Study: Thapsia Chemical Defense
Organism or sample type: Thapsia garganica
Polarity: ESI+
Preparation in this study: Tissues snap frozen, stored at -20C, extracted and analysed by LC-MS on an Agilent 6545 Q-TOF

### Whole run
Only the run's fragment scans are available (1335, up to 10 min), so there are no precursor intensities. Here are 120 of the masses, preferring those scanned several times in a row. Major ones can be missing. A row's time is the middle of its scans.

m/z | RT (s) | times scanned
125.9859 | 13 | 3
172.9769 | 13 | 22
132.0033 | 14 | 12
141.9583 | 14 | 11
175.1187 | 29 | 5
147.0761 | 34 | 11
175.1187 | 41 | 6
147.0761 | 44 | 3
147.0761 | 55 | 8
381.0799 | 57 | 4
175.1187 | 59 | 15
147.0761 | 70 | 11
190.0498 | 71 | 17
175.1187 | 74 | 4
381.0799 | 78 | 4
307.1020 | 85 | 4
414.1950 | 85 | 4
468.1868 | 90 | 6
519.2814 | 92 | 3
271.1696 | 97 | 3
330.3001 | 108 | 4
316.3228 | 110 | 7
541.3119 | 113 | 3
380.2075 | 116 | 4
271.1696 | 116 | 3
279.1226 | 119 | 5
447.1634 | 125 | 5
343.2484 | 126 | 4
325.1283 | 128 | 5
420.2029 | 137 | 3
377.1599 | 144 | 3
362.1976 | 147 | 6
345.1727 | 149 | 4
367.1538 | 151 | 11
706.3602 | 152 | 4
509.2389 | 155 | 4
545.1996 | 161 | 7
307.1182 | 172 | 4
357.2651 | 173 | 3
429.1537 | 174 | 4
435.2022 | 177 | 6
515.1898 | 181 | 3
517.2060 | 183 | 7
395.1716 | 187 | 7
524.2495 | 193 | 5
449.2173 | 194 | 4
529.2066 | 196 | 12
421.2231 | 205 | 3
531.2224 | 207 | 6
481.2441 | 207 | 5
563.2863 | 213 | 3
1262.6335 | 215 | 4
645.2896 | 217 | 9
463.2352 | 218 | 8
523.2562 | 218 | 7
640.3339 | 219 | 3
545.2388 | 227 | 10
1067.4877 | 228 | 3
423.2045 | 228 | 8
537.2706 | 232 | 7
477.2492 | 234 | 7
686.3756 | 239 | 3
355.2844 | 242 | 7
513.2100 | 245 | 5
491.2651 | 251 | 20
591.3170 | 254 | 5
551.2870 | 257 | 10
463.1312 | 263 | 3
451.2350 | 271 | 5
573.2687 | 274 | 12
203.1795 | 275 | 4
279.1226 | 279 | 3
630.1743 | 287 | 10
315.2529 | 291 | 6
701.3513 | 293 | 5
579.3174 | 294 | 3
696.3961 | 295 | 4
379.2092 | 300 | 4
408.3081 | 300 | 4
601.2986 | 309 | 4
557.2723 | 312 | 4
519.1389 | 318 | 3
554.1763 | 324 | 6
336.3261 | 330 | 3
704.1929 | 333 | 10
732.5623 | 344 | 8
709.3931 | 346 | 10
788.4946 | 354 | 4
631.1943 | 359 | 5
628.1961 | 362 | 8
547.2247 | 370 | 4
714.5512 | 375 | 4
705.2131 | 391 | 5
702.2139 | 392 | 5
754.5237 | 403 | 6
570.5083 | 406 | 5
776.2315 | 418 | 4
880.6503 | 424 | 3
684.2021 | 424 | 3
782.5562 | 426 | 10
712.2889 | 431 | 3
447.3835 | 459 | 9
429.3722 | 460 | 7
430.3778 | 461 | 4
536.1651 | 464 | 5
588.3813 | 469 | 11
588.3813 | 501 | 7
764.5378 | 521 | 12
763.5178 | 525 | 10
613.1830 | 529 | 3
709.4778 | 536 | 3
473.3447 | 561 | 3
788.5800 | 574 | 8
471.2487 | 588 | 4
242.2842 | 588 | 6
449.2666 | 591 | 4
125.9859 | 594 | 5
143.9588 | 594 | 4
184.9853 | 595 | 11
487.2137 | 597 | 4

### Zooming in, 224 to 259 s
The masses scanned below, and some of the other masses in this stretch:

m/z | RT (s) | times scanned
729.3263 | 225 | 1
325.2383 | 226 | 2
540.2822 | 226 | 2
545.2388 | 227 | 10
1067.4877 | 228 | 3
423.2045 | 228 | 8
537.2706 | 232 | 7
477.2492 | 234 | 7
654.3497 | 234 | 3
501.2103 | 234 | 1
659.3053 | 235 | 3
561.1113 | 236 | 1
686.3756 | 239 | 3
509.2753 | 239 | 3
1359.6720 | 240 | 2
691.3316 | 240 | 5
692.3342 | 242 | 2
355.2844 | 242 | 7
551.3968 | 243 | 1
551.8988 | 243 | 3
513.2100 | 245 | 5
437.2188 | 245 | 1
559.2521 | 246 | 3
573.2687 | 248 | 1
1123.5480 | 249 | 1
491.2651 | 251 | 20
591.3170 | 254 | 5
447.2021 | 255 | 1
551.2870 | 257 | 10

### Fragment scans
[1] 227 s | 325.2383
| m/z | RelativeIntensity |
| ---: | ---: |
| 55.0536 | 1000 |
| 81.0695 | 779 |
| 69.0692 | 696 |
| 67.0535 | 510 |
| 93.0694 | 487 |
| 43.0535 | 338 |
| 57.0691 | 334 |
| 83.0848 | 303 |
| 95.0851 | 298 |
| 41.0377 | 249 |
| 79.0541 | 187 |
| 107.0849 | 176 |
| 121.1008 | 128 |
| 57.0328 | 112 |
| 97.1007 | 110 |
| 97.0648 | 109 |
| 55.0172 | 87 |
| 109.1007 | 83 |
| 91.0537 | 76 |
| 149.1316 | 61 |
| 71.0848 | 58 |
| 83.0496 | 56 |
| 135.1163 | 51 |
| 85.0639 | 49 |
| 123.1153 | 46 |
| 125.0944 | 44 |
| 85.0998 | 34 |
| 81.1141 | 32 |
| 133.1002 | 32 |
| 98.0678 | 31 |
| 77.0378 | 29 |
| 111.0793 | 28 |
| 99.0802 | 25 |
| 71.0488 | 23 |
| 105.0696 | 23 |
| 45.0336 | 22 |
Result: The ion is C19H33O4+.

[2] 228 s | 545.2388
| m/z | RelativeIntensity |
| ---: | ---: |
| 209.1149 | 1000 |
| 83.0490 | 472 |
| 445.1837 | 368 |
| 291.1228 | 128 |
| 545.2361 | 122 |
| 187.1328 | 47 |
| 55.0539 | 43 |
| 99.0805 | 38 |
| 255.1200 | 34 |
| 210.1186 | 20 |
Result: Assigned product ions: 291.1228 C16H19O5+, 209.1149 C10H18NaO3+, 187.1328 C10H19O3+, 83.0490 C5H7O+. [M+Na]+ of C27H38O10, probably Neohelmanthicin C, CC=C(C)C(=O)OC(c1cc(OC)c2c(c1)OCO2)C(C)OC(=O)C(C)(O)C(C)OC(=O)CCCCC. Class: Benzodioxoles.
Ranked candidates for C27H38O10 [M+Na]+:
Neohelmanthicin C, CC=C(C)C(=O)OC(c1cc(OC)c2c(c1)OCO2)C(C)OC(=O)C(C)(O)C(C)OC(=O)CCCCC 0.73
not listed 0.27

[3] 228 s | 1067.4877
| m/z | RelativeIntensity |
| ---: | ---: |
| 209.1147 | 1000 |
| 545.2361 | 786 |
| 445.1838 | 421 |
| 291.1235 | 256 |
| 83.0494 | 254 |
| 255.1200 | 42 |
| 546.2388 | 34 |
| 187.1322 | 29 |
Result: Comes out with scan 2, and together they fit one molecule, C27H38O10, as [M+Na]+ there and [2M+Na]+ here. So this ion is probably C54H76NaO20+.

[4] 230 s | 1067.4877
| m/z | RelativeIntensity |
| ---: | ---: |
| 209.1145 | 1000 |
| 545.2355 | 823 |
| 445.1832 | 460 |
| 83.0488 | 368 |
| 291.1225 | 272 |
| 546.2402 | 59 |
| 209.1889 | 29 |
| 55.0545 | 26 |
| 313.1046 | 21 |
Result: Elutes with scan 2, and the two masses fit one molecule, C27H38O10, as [M+Na]+ there and [2M+Na]+ here. That would make the ion C54H76NaO20+.

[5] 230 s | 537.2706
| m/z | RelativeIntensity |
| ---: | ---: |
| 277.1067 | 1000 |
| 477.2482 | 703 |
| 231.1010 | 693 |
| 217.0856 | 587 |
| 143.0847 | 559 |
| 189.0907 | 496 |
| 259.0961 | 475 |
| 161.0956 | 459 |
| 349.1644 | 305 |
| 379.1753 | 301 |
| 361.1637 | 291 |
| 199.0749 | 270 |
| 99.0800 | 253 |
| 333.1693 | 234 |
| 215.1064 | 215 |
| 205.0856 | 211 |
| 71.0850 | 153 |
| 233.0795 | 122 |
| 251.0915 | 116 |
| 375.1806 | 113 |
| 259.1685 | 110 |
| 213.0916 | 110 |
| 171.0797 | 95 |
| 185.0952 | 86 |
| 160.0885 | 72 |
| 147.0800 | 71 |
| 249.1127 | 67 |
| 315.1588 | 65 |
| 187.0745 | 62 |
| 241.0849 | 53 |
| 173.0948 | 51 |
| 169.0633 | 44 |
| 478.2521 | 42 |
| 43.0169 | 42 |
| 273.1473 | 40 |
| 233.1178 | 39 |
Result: Fragment formulas: 477.2482 C26H37O8+, 277.1067 C15H17O5+. C28H41O10+; most likely C28H40O10 as [M+H]+. No structure assigned.

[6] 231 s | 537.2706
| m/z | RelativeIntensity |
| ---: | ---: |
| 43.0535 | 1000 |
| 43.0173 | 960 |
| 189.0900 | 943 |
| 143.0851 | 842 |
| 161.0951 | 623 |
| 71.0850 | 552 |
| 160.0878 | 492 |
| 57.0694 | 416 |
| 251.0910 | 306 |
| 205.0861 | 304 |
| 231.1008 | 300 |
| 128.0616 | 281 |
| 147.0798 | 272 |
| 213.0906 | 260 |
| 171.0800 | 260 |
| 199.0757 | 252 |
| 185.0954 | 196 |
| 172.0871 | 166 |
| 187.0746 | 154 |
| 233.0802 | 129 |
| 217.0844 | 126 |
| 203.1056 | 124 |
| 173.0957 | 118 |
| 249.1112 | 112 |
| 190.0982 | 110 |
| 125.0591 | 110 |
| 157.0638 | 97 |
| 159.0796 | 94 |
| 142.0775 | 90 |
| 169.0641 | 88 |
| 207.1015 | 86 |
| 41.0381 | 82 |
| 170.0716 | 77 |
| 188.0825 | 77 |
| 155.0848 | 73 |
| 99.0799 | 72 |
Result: Peaks explained: 189.0900 C12H13O2+, 161.0951 C11H13O+, 143.0851 C11H11+, 71.0850 C5H11+, 43.0535 C3H7+, 43.0173 C2H3O+. The ion is C28H41O10+.

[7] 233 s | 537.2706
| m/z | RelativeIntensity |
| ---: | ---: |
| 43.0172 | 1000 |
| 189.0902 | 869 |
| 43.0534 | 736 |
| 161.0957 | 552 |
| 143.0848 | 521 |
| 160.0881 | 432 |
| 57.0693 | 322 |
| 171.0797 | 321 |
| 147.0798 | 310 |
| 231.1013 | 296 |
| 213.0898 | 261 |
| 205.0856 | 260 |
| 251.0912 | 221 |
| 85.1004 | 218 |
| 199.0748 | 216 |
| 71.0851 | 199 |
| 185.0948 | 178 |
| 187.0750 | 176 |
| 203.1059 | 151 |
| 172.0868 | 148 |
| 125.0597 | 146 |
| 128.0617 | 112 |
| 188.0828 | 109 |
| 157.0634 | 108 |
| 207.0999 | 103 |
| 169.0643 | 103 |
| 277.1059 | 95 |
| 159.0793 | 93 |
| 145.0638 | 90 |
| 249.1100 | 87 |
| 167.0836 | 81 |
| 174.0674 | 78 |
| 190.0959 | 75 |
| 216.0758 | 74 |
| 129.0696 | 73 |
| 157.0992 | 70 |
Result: The ion is C28H41O10+.

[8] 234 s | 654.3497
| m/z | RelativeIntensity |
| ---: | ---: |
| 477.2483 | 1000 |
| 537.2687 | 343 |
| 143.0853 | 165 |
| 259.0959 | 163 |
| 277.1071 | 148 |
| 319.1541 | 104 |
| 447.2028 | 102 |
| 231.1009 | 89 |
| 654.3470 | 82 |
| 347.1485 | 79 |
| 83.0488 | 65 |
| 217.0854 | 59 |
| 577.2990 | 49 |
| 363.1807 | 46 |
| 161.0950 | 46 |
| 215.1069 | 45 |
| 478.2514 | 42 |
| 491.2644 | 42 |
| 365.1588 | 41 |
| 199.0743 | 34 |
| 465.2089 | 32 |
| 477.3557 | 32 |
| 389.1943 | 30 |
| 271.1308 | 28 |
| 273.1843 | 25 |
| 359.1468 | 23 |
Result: C33H52NO12+; most likely C33H48O12 as [M+NH4]+. No structure assigned. Class: Carboxylic acids and derivatives.
Ranked candidates for C33H48O12 [M+NH4]+:
CC=C(C)C(=O)OC1C(C)=C2C(C1OC(=O)CCCCCC)C(C)(OC(C)=O)CC(OC(=O)CCC)C1(O)C2OC(=O)C1(C)O (in silico) 0.13
CC=C(C)C(=O)OC1C(C)=C2C(C1OC(=O)CCCCCCC)C(C)(OC(C)=O)CC(OC(=O)CC)C1(O)C2OC(=O)C1(C)O 0.07
CC=C(C)C(=O)OC1C(C)=C2C(C1OC(=O)CCCCC)C(C)(OC(C)=O)CC(OC(=O)CCC)C1(O)C2OC2OCOC21C 0.04
not listed 0.76

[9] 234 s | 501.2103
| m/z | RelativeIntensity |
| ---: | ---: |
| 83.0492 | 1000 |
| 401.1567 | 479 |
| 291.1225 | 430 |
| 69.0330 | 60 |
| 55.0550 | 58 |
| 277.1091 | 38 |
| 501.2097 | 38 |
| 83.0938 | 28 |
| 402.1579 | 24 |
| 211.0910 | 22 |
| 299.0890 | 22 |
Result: C25H34NaO9+; most likely C25H34O9 as [M+Na]+. No structure assigned.
Ranked candidates for C25H34O9 [M+Na]+:
C=C1C(=O)OC2CC(CO)CCC=C(C(=O)OC)C(OC(=O)C(C)C)C(OC(=O)C(C)=CC)C12 (in silico) 0.12
not listed 0.88

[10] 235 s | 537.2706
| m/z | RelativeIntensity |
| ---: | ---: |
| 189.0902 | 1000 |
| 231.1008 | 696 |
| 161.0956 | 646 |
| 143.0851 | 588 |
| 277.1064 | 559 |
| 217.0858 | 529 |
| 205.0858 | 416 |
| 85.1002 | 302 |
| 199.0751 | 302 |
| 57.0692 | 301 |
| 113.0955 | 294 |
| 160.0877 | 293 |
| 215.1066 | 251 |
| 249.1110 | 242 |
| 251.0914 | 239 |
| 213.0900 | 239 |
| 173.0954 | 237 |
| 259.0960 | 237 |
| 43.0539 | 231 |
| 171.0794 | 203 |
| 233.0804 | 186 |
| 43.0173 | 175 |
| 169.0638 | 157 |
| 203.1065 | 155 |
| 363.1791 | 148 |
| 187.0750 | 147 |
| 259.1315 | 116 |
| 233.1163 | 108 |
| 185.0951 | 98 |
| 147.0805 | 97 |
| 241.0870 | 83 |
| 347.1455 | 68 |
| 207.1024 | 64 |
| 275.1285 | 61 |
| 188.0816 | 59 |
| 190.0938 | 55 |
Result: C28H41O10+; most likely C28H40O10 as [M+H]+. No structure assigned.

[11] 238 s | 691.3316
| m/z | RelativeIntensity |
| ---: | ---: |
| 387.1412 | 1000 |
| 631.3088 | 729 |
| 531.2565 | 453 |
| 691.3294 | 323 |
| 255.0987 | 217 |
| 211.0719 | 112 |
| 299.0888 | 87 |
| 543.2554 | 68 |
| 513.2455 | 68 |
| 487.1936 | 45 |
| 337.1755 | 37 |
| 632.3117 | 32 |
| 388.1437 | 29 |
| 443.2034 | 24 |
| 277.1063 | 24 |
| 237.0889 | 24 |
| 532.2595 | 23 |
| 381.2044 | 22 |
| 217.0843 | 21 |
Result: [M+Na]+ of C34H52O13; best candidate, uncertain: CC=C(C)C(=O)OC1C(C)=C2C(C1OC(=O)CCCCCCC)C(C)(OC(C)=O)CC(OC(=O)CCC)C(O)(C(C)(O)C(=O)O)C2O.
Ranked candidates for C34H52O13 [M+Na]+:
CC=C(C)C(=O)OC1C(C)=C2C(C1OC(=O)CCCCCCC)C(C)(OC(C)=O)CC(OC(=O)CCC)C(O)(C(C)(O)C(=O)O)C2O 0.66
not listed 0.34

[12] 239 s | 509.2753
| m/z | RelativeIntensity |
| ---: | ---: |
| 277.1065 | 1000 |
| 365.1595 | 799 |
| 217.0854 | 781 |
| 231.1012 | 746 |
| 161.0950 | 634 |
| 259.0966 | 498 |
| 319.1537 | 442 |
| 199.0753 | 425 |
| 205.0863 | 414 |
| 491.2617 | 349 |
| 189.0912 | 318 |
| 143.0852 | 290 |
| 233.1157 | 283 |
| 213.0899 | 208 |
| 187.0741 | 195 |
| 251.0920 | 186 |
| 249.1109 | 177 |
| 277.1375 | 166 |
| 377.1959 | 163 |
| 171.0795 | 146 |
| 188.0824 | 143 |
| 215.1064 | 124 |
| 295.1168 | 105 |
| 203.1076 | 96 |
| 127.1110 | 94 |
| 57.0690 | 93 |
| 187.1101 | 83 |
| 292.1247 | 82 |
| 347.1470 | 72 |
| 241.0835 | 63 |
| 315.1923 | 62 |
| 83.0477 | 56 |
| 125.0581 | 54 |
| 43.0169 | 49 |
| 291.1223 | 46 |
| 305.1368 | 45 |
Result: Assigned product ions: 365.1595 C19H25O7+, 277.1065 C15H17O5+, 231.1012 C14H15O3+, 217.0854 C13H13O3+. The ion is C27H41O9+. May be an in-source fragment.

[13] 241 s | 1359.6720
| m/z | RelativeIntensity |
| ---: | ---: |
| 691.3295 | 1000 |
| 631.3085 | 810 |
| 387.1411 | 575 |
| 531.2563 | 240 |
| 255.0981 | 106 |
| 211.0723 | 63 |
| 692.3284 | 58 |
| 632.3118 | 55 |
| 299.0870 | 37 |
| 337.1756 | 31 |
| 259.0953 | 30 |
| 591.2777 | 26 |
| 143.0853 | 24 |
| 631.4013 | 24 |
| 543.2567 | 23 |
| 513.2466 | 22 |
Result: Elutes with scan 11, and together they fit one molecule, C34H52O13, as [M+Na]+ there and [2M+Na]+ here. So this ion is probably C68H104NaO26+.

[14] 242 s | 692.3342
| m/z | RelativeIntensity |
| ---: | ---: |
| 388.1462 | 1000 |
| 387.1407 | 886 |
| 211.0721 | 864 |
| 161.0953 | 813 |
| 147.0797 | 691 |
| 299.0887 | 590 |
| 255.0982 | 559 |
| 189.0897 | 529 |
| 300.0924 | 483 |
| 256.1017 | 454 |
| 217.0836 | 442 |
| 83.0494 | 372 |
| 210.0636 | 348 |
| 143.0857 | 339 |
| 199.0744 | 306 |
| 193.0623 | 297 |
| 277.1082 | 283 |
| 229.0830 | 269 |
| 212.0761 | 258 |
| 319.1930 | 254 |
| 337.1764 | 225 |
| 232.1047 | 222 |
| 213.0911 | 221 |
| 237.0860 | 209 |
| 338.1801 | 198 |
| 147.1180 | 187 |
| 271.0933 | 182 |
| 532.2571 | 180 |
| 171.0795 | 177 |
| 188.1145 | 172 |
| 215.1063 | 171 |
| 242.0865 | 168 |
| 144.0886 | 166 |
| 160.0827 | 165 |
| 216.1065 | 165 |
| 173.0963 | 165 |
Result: [M+Na]+ of C34H52O13; best candidate, uncertain: CC=C(C)C(=O)OC1C(C)=C2C(C1OC(=O)CCCCCCC)C(C)(OC(C)=O)CC(OC(=O)CCC)C(O)(C(C)(O)C(=O)O)C2O. The selected precursor is its M+1 isotope peak.

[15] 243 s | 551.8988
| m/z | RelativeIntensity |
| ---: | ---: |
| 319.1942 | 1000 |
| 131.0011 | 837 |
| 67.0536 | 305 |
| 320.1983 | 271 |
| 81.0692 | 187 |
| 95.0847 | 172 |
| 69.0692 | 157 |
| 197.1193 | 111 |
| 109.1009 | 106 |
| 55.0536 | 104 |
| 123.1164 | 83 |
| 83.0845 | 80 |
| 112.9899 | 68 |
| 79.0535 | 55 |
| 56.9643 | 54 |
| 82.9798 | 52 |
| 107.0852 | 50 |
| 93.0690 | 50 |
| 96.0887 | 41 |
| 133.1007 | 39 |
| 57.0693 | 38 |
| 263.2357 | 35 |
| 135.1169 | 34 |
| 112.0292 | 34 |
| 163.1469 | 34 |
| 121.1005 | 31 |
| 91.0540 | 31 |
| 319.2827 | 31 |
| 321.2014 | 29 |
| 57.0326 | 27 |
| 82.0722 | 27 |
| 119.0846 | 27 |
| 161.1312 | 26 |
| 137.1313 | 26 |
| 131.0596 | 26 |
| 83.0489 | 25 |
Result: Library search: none. Formula: undetermined. Fragments with one fitting formula: 109.1009 C8H13+, 95.0847 C7H11+, 81.0692 C6H9+, 69.0692 C5H9+, 67.0536 C5H7+.

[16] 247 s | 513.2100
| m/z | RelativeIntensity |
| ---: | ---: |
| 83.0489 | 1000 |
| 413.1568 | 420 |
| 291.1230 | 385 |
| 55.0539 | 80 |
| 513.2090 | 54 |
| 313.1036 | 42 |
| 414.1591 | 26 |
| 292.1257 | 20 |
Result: C26H34NaO9+; most likely C26H34O9 as [M+Na]+. No structure assigned.

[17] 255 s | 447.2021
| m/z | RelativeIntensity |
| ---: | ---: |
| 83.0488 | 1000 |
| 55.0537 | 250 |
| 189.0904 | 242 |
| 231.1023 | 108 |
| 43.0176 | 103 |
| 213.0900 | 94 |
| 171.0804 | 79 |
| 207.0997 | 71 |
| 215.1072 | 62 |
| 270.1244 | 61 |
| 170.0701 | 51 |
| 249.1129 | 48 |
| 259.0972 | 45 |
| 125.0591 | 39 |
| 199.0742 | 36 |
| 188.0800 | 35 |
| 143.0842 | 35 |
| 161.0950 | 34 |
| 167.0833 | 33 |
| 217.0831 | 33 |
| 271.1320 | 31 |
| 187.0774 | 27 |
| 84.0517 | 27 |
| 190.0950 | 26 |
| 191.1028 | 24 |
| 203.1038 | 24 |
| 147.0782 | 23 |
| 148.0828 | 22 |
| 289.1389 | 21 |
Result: Peaks explained: 83.0488 C5H7O+, 55.0537 C4H7+. C24H31O8+; most likely C24H30O8 as [M+H]+. No structure assigned.

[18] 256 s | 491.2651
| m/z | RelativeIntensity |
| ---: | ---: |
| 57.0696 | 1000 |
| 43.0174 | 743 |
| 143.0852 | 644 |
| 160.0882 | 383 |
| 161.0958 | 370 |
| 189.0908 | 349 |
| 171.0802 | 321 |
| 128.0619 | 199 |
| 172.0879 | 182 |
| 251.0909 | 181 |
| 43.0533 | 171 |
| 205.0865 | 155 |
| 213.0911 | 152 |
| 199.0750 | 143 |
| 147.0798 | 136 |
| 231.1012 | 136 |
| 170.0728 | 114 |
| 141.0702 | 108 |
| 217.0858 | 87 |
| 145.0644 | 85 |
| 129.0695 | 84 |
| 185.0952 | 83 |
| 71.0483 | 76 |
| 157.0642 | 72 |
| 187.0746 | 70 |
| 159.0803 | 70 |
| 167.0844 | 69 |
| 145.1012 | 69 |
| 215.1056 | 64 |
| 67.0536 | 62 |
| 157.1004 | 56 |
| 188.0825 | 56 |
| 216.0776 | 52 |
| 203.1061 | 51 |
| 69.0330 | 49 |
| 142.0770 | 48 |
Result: Fragments: 189.0908 C12H13O2+, 171.0802 C12H11O+, 161.0958 C11H13O+, 143.0852 C11H11+, 57.0696 C4H9+, 43.0174 C2H3O+. The ion is C27H39O8+.

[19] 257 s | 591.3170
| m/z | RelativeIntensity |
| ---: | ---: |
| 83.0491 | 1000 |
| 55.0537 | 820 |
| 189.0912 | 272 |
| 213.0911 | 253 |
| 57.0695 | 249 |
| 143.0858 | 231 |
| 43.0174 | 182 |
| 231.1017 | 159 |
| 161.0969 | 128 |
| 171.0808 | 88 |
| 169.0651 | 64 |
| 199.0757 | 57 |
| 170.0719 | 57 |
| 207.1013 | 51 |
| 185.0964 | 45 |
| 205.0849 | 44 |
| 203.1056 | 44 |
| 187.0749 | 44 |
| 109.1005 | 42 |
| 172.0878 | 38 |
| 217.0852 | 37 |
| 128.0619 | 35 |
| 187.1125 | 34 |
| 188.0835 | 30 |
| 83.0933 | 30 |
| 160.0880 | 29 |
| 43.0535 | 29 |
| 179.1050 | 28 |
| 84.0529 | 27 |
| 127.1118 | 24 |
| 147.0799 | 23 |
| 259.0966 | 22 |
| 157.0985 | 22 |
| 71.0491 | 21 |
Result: The ion is C32H47O10+.

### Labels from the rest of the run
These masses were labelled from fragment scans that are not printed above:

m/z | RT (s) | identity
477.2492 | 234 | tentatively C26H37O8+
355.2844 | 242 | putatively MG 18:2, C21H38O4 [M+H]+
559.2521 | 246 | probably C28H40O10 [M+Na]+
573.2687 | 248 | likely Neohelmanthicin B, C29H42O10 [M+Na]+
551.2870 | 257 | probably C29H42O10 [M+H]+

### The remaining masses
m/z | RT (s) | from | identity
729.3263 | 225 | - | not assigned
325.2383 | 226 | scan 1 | C19H33O4+
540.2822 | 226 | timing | probably [M+NH4]+ of the molecule that gives 545.2388 (likely Neohelmanthicin C)
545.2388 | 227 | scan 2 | likely Neohelmanthicin C, C27H38O10 [M+Na]+
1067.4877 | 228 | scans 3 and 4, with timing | probably [2M+Na]+ of the molecule that gives 545.2388 (likely Neohelmanthicin C)
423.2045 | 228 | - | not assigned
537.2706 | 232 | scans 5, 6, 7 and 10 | probably C28H40O10 [M+H]+
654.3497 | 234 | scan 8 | probably C33H48O12 [M+NH4]+
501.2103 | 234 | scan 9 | probably C25H34O9 [M+Na]+
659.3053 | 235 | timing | probably [M+Na]+ of the molecule that gives 654.3497 (C33H48O12)
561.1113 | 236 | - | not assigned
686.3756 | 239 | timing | probably [M+NH4]+ of the molecule that gives 691.3316 (C34H52O13)
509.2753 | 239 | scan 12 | C27H41O9+
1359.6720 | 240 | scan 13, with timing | probably [2M+Na]+ of the molecule that gives 691.3316 (C34H52O13)
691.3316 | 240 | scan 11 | tentatively CC=C(C)C(=O)OC1C(C)=C2C(C1OC(=O)CCCCCCC)C(C)(OC(C)=O)CC(OC(=O)CCC)C(O)(C(C)(O)C(=O)O)C2O, C34H52O13 [M+Na]+
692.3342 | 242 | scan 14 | perhaps an isotope peak of C34H52NaO13+
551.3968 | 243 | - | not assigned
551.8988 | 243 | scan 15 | not assigned
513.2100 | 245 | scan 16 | probably C26H34O9 [M+Na]+
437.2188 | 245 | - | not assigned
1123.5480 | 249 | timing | probably [2M+Na]+ of the molecule that gives 573.2687 (likely Neohelmanthicin B)
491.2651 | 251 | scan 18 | C27H39O8+
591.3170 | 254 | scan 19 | C32H47O10+
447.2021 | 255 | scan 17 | probably C24H30O8 [M+H]+

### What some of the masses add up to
- At 227 s, 3 masses probably come from one molecule, likely Neohelmanthicin C (C27H38O10): 545.2388 [M+Na]+, 540.2822 [M+NH4]+ and 1067.4877 [2M+Na]+.
- At 234 s, 2 masses probably come from one molecule, C33H48O12: 654.3497 [M+NH4]+ and 659.3053 [M+Na]+.
- At 240 s, 3 masses probably come from one molecule, tentatively CC=C(C)C(=O)OC1C(C)=C2C(C1OC(=O)CCCCCCC)C(C)(OC(C)=O)CC(OC(=O)CCC)C(O)(C(C)(O)C(=O)O)C2O (C34H52O13): 691.3316 [M+Na]+, 686.3756 [M+NH4]+ and 1359.6720 [2M+Na]+.
- At 248 s, 2 masses probably come from one molecule, likely Neohelmanthicin B (C29H42O10): 573.2687 [M+Na]+ and 1123.5480 [2M+Na]+.